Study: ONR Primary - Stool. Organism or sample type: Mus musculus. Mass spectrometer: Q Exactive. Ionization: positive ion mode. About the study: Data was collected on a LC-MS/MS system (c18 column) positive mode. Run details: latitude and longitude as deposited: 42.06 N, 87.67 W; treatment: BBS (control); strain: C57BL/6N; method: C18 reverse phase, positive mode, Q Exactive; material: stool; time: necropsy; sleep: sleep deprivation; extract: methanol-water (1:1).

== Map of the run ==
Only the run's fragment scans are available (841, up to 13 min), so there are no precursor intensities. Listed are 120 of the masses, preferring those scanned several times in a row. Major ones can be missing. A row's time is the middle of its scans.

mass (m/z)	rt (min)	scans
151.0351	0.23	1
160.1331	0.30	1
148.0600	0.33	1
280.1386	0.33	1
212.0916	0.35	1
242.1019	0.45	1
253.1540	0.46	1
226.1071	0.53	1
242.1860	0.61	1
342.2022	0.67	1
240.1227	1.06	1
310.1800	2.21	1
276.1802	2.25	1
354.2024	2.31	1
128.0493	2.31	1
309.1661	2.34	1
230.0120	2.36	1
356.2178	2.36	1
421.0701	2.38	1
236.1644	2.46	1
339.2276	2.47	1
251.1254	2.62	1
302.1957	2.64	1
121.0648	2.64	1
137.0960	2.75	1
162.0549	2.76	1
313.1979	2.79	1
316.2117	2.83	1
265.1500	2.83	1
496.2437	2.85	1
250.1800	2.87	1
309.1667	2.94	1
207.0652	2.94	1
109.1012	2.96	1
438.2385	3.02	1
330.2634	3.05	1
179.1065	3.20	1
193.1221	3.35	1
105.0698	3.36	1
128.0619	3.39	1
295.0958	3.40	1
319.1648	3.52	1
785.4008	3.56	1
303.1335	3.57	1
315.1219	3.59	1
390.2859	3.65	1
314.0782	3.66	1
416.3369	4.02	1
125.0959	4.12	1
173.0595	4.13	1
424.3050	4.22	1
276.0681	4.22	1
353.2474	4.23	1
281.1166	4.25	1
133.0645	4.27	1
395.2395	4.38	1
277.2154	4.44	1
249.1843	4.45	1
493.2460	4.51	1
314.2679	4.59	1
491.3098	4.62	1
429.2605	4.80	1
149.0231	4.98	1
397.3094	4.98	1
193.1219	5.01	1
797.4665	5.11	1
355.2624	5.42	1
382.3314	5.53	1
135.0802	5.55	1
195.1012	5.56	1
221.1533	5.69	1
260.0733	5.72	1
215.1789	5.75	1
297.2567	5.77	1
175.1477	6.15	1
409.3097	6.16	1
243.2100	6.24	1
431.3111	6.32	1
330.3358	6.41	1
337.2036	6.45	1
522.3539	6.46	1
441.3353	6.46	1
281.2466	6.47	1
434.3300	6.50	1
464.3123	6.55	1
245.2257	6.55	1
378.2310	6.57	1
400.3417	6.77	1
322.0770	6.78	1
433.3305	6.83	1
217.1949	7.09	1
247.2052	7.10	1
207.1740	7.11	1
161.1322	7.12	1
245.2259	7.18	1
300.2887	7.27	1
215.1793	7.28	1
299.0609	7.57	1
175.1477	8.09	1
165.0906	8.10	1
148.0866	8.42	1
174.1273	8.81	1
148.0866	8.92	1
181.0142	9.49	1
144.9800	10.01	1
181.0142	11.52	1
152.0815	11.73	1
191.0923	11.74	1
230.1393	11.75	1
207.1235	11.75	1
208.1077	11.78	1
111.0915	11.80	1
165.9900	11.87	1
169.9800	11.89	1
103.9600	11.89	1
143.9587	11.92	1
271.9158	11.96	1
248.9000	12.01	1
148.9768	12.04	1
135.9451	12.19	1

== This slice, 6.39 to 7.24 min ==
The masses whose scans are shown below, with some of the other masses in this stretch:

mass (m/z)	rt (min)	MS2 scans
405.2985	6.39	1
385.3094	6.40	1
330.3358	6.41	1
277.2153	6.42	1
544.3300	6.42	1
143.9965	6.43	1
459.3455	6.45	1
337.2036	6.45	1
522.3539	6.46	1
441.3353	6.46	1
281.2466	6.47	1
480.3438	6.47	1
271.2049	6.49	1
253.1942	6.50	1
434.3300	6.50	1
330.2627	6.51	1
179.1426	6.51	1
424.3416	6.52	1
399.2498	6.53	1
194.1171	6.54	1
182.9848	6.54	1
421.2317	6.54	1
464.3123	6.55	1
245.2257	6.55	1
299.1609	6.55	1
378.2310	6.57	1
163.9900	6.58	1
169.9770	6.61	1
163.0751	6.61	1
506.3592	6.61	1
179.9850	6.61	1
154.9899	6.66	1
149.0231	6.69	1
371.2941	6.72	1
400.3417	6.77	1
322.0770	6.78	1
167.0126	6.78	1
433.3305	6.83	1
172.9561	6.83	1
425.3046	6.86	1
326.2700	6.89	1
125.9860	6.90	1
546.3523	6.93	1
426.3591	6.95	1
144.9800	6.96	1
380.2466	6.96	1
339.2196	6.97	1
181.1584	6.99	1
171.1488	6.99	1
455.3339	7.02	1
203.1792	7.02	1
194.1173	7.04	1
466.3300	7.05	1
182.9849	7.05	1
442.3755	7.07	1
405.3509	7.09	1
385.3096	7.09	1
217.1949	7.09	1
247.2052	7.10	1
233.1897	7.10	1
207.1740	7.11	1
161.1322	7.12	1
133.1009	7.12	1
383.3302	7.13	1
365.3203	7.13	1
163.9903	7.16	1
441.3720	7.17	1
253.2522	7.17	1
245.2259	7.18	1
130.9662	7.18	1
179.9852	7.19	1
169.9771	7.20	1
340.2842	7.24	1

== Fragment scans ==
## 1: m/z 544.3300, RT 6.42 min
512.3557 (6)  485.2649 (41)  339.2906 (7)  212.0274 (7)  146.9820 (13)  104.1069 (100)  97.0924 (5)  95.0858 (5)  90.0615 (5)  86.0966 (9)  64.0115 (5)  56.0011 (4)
Small ions: 104.1069 C5H14NO+, 95.0858 C7H11+, 86.0966 C5H12N+.

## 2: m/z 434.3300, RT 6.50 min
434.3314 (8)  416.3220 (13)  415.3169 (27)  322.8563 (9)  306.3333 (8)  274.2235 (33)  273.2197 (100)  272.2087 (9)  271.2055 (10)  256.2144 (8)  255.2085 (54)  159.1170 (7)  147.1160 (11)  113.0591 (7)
Small ions: 159.1170 C12H15+, 147.1160 C11H15+.

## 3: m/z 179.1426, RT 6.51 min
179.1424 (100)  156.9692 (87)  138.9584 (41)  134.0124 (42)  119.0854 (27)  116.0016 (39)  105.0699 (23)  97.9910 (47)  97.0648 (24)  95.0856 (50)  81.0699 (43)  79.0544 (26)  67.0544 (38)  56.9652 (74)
The ion is C12H19O+.

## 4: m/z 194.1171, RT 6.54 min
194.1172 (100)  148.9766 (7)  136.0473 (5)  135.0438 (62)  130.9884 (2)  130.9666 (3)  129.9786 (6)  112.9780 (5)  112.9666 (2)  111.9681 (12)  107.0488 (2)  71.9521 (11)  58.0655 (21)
Ion C11H16NO2+, likely [M]+ of C11H16NO2; structure open. (p = 0.80).
Chance of each structure for C11H16NO2 [M]+: (4-carboxyphenyl)methyl-trimethylazanium, C[N+](C)(C)Cc1ccc(C(=O)O)cc1 0.48; (3-carboxyphenyl)methyl-trimethylazanium, C[N+](C)(C)Cc1cccc(C(=O)O)c1 0.03; something else 0.49
Fragment ions: 58.0655: C3H8N+; 135.0438: C8H7O2+ (C3H9N lost); 194.1172: C11H16NO2+ precursor

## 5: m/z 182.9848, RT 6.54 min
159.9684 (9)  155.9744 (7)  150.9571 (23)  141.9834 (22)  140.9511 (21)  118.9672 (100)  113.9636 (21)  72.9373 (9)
Reads as inorganic or metal-containing ion. (p = 0.80)

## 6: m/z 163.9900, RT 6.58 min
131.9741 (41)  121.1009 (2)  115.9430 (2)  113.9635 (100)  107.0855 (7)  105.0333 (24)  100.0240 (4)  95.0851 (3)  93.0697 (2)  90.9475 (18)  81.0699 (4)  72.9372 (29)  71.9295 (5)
Reads as inorganic or metal-containing ion. (p = 0.80)

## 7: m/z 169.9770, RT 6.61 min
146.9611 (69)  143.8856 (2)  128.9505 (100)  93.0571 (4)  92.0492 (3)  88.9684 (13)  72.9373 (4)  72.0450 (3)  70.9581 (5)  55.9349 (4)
Reads as inorganic or metal-containing ion. (p = 0.80)

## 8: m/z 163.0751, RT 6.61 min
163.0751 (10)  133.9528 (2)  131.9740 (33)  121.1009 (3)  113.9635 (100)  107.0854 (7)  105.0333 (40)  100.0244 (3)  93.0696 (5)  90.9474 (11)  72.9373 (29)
The ion is C10H11O2+. Some main peaks are unassigned, so the spectrum may be mixed.

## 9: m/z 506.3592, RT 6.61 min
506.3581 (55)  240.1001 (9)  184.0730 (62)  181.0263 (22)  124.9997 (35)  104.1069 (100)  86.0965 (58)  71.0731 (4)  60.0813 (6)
A weak lead: LPC O-18:2, C26H52NO6P, [M+H]+. (p = 0.50).
Fragment ions: 60.0813: C3H10N+; 86.0965: C5H12N+; 104.1069: C5H14NO+; 124.9997: C2H6O4P+; 181.0263: C5H10O5P+; 184.0730: C5H15NO4P+; 240.1001: C8H19NO5P+; 506.3581: C26H53NO6P+ precursor

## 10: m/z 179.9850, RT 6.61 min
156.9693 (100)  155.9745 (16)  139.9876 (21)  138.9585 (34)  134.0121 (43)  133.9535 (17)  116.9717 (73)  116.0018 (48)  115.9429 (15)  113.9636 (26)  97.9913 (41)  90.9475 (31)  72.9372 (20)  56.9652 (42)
Reads as inorganic or metal-containing ion. (p = 0.80)

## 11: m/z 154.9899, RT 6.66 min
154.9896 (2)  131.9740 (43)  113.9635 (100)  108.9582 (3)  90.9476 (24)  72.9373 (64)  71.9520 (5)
Reads as inorganic or metal-containing ion. (p = 0.80)

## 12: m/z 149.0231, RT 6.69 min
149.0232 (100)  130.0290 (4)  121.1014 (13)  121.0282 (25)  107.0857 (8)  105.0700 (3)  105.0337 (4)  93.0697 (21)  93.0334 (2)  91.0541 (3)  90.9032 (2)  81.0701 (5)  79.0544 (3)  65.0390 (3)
The ion is C8H5O3+.

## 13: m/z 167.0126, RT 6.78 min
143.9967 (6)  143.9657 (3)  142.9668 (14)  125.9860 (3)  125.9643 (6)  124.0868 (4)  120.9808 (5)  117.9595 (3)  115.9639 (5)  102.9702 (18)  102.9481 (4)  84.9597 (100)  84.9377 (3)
Reads as inorganic or metal-containing ion. (p = 0.80)

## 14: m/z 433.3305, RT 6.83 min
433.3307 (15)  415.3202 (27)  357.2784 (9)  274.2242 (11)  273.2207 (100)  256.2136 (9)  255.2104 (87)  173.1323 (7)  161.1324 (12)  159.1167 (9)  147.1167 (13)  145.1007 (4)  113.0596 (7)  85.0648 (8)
[M+H]+ of C27H44O4; a weak lead is Barbourgenin, CC1C2C(CC3C4CCC5CC(O)CCC5(C)C4CCC32C)OC12CCC(CO)CO2 or something close to it. (p = 0.50).
Fragment ions: 85.0648: C5H9O+; 113.0596: C6H9O2+; 145.1007: C11H13+; 147.1167: C11H15+; 159.1167: C12H15+; 161.1324: C12H17+; 173.1323: C13H17+; 255.2104: C19H27+; 273.2207: C19H29O+; 357.2784: C24H37O2+ (C3H8O2 lost); 415.3202: C27H43O3+ (H2O lost); 433.3307: C27H45O4+ precursor

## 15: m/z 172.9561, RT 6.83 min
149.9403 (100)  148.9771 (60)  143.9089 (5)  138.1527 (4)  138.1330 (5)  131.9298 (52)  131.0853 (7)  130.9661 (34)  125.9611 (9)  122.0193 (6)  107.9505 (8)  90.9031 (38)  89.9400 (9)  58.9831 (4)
Reads as inorganic or metal-containing ion. (p = 0.80)

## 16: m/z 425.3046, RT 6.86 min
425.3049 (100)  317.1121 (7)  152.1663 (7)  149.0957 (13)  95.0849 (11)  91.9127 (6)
Tentative composition C28H41O3+. (p = 0.90).
Chance of each structure for C28H40O3 [M+H]+: CC(C)C(CC(C)(C)C)c1ccc(OC(OOc2ccccc2)C2CCCCC2)cc1 0.08; CCC(C)(C)C(=O)Oc1ccc(C(C)(C)c2ccc(C(C)(CC)OC)c(C)c2)cc1C 0.04; something else 0.88
Fragment ions: 95.0849: C7H11+; 149.0957: C10H13O+; 425.3049: C28H41O3+ precursor

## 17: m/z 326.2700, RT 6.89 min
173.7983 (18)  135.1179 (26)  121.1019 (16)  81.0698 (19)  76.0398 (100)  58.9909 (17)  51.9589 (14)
Tentative composition C19H36NO3+. This scan alone may not settle the call. (p = 0.54).
Fragment ions: 76.0398: C2H6NO2+; 81.0698: C6H9+; 121.1019: C9H13+

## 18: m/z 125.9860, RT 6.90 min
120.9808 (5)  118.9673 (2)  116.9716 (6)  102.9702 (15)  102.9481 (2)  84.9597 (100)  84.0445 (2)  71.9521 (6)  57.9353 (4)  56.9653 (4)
Reads as inorganic or metal-containing ion. (p = 0.80)

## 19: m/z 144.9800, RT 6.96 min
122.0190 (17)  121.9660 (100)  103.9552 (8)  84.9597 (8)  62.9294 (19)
Reads as inorganic or metal-containing ion. (p = 0.80)

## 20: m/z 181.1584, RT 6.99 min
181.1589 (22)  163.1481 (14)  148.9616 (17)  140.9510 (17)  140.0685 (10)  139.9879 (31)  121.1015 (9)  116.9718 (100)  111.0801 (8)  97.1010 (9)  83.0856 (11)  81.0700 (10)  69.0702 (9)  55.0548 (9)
The ion is C12H21O+. Some main peaks are unassigned, so the spectrum may be mixed.

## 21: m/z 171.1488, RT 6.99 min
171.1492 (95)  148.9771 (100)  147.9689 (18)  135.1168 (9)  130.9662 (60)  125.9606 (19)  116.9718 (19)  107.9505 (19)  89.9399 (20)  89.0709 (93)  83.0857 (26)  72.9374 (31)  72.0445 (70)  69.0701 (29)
Tentative composition C9H19N2O+.

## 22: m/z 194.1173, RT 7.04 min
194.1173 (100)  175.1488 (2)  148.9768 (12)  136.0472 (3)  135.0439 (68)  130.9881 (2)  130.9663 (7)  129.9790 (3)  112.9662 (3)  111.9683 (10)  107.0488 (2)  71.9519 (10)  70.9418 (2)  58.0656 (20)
[M]+ of C11H16NO2; best candidate, uncertain: (4-carboxyphenyl)methyl-trimethylazanium, C[N+](C)(C)Cc1ccc(C(=O)O)cc1. (p = 0.53).
Chance of each structure for C11H16NO2 [M]+: (4-carboxyphenyl)methyl-trimethylazanium, C[N+](C)(C)Cc1ccc(C(=O)O)cc1 0.53; something else 0.47
Fragment ions: 58.0656: C3H8N+; 135.0439: C8H7O2+ (C3H9N lost); 194.1173: C11H16NO2+ precursor

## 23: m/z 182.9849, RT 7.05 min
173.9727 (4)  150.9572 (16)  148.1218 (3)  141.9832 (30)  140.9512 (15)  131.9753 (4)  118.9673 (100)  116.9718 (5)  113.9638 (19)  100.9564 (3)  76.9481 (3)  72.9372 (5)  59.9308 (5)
Reads as inorganic or metal-containing ion. (p = 0.80)

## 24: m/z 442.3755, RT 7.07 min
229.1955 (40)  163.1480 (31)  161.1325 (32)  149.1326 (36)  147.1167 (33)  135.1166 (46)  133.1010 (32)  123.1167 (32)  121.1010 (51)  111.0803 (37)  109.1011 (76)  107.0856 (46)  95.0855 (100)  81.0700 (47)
The ion is C30H49O2+. (p = 0.94) Likely class: Prenol lipids. The selected precursor is its M+1 isotope peak.

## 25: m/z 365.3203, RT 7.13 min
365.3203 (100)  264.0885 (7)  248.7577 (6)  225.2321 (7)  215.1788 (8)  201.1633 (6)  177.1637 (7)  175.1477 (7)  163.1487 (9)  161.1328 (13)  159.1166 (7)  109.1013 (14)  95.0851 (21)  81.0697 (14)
Tentative composition C27H41+. This scan alone may not settle the call. (p = 0.78).
Fragment ions: 81.0697: C6H9+; 95.0851: C7H11+; 109.1013: C8H13+; 159.1166: C12H15+; 161.1328: C12H17+; 163.1487: C12H19+; 175.1477: C13H19+; 177.1637: C13H21+; 201.1633: C15H21+; 215.1788: C16H23+; 365.3203: C27H41+ precursor

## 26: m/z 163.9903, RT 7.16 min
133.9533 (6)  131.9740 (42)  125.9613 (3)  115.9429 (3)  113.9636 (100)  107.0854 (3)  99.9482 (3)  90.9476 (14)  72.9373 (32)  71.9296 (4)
Reads as inorganic or metal-containing ion. (p = 0.80)

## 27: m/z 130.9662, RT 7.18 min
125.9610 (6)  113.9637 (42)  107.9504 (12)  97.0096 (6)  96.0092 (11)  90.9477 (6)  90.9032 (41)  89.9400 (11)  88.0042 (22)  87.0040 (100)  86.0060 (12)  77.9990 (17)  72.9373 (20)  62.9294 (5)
Reads as inorganic or metal-containing ion. (p = 0.80)

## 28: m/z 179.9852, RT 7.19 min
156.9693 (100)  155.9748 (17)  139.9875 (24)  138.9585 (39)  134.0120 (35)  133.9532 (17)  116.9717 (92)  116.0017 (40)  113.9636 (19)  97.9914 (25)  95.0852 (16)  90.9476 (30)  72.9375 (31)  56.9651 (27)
Probably not a sample metabolite as such: iron adduct ion, FeC5H6N3O+. (p = 0.94)

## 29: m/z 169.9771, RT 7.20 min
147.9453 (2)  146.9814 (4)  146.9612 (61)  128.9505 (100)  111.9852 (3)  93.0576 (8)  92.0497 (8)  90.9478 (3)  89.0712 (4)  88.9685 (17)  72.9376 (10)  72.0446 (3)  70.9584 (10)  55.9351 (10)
Reads as inorganic or metal-containing ion. (p = 0.80)

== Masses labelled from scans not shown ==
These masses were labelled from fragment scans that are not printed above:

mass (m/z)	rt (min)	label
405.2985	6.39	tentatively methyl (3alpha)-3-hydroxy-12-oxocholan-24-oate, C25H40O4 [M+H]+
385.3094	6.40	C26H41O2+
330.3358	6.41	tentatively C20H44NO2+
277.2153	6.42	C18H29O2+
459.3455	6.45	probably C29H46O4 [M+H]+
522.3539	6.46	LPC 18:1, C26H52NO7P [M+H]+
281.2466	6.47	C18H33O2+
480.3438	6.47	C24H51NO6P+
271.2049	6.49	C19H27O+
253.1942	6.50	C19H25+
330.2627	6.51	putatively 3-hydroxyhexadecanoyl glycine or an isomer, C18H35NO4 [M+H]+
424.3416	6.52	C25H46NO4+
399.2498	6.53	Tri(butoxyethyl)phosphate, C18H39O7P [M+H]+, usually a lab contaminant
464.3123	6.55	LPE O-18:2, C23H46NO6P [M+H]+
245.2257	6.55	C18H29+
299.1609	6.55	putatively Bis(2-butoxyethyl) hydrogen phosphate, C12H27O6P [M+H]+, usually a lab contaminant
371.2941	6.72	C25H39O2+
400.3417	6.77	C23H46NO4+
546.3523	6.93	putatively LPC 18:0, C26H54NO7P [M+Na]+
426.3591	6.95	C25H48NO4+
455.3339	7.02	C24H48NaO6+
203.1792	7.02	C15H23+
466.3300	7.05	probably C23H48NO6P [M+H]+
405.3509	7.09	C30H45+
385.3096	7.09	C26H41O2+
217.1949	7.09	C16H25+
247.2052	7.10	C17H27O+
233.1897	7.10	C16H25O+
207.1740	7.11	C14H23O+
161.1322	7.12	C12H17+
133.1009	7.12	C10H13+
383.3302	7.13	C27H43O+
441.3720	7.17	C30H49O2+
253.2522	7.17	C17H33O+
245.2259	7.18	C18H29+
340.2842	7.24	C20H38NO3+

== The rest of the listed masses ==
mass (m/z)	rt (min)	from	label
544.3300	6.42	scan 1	unknown
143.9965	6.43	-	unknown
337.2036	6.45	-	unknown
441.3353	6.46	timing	probably [M+H-H2O]+ of the molecule that gives 459.3455 (C29H46O4)
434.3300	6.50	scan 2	unknown
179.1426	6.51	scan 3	probably C12H19O+
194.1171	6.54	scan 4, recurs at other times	probably C11H16NO2 [M]+ (perhaps background, or a peak's tail)
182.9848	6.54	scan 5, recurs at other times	probably an inorganic or metal-containing ion (perhaps background, or a peak's tail)
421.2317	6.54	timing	probably [M+Na]+ of the molecule that gives 399.2498 (Tri(butoxyethyl)phosphate), usually a lab contaminant
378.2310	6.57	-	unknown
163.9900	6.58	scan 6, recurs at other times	probably an inorganic or metal-containing ion (perhaps background, or a peak's tail)
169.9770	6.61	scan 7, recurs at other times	probably an inorganic or metal-containing ion (perhaps background, or a peak's tail)
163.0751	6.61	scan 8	probably C10H11O2+ (the spectrum may be mixed)
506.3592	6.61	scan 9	tentatively LPC O-18:2, C26H52NO6P [M+H]+
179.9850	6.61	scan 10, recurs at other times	probably an inorganic or metal-containing ion (perhaps background, or a peak's tail)
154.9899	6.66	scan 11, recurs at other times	probably an inorganic or metal-containing ion (perhaps background, or a peak's tail)
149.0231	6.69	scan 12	probably C8H5O3+
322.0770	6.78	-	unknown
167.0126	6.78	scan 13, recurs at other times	probably an inorganic or metal-containing ion (perhaps background, or a peak's tail)
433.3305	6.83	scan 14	tentatively Barbourgenin or an isomer, C27H44O4 [M+H]+
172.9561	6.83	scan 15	probably an inorganic or metal-containing ion
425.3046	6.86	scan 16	tentatively C28H41O3+
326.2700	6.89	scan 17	tentatively C19H36NO3+
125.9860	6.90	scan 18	probably an inorganic or metal-containing ion
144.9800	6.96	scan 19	probably an inorganic or metal-containing ion
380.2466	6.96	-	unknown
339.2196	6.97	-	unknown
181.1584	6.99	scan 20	probably C12H21O+ (the spectrum may be mixed)
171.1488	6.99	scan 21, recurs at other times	tentatively C9H19N2O+ (perhaps background, or a peak's tail)
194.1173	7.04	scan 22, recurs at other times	tentatively (4-carboxyphenyl)methyl-trimethylazanium, C11H16NO2 [M]+, usually a lab contaminant (perhaps background, or a peak's tail)
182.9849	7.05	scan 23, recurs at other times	probably an inorganic or metal-containing ion (perhaps background, or a peak's tail)
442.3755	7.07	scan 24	perhaps an isotope peak of C30H49O2+
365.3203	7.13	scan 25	tentatively C27H41+
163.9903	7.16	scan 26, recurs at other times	probably an inorganic or metal-containing ion (perhaps background, or a peak's tail)
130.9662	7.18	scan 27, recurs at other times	probably an inorganic or metal-containing ion (perhaps background, or a peak's tail)
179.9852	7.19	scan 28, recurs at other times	probably an iron adduct ion (perhaps background, or a peak's tail)
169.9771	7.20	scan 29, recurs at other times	probably an inorganic or metal-containing ion (perhaps background, or a peak's tail)

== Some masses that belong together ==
- At 6.45 min, 2 masses probably come from one molecule, C29H46O4: 459.3455 [M+H]+ and 441.3353 [M+H-H2O]+.
- At 6.53 min, 2 masses probably come from one molecule, Tri(butoxyethyl)phosphate (C18H39O7P), usually a lab contaminant: 399.2498 [M+H]+ and 421.2317 [M+Na]+.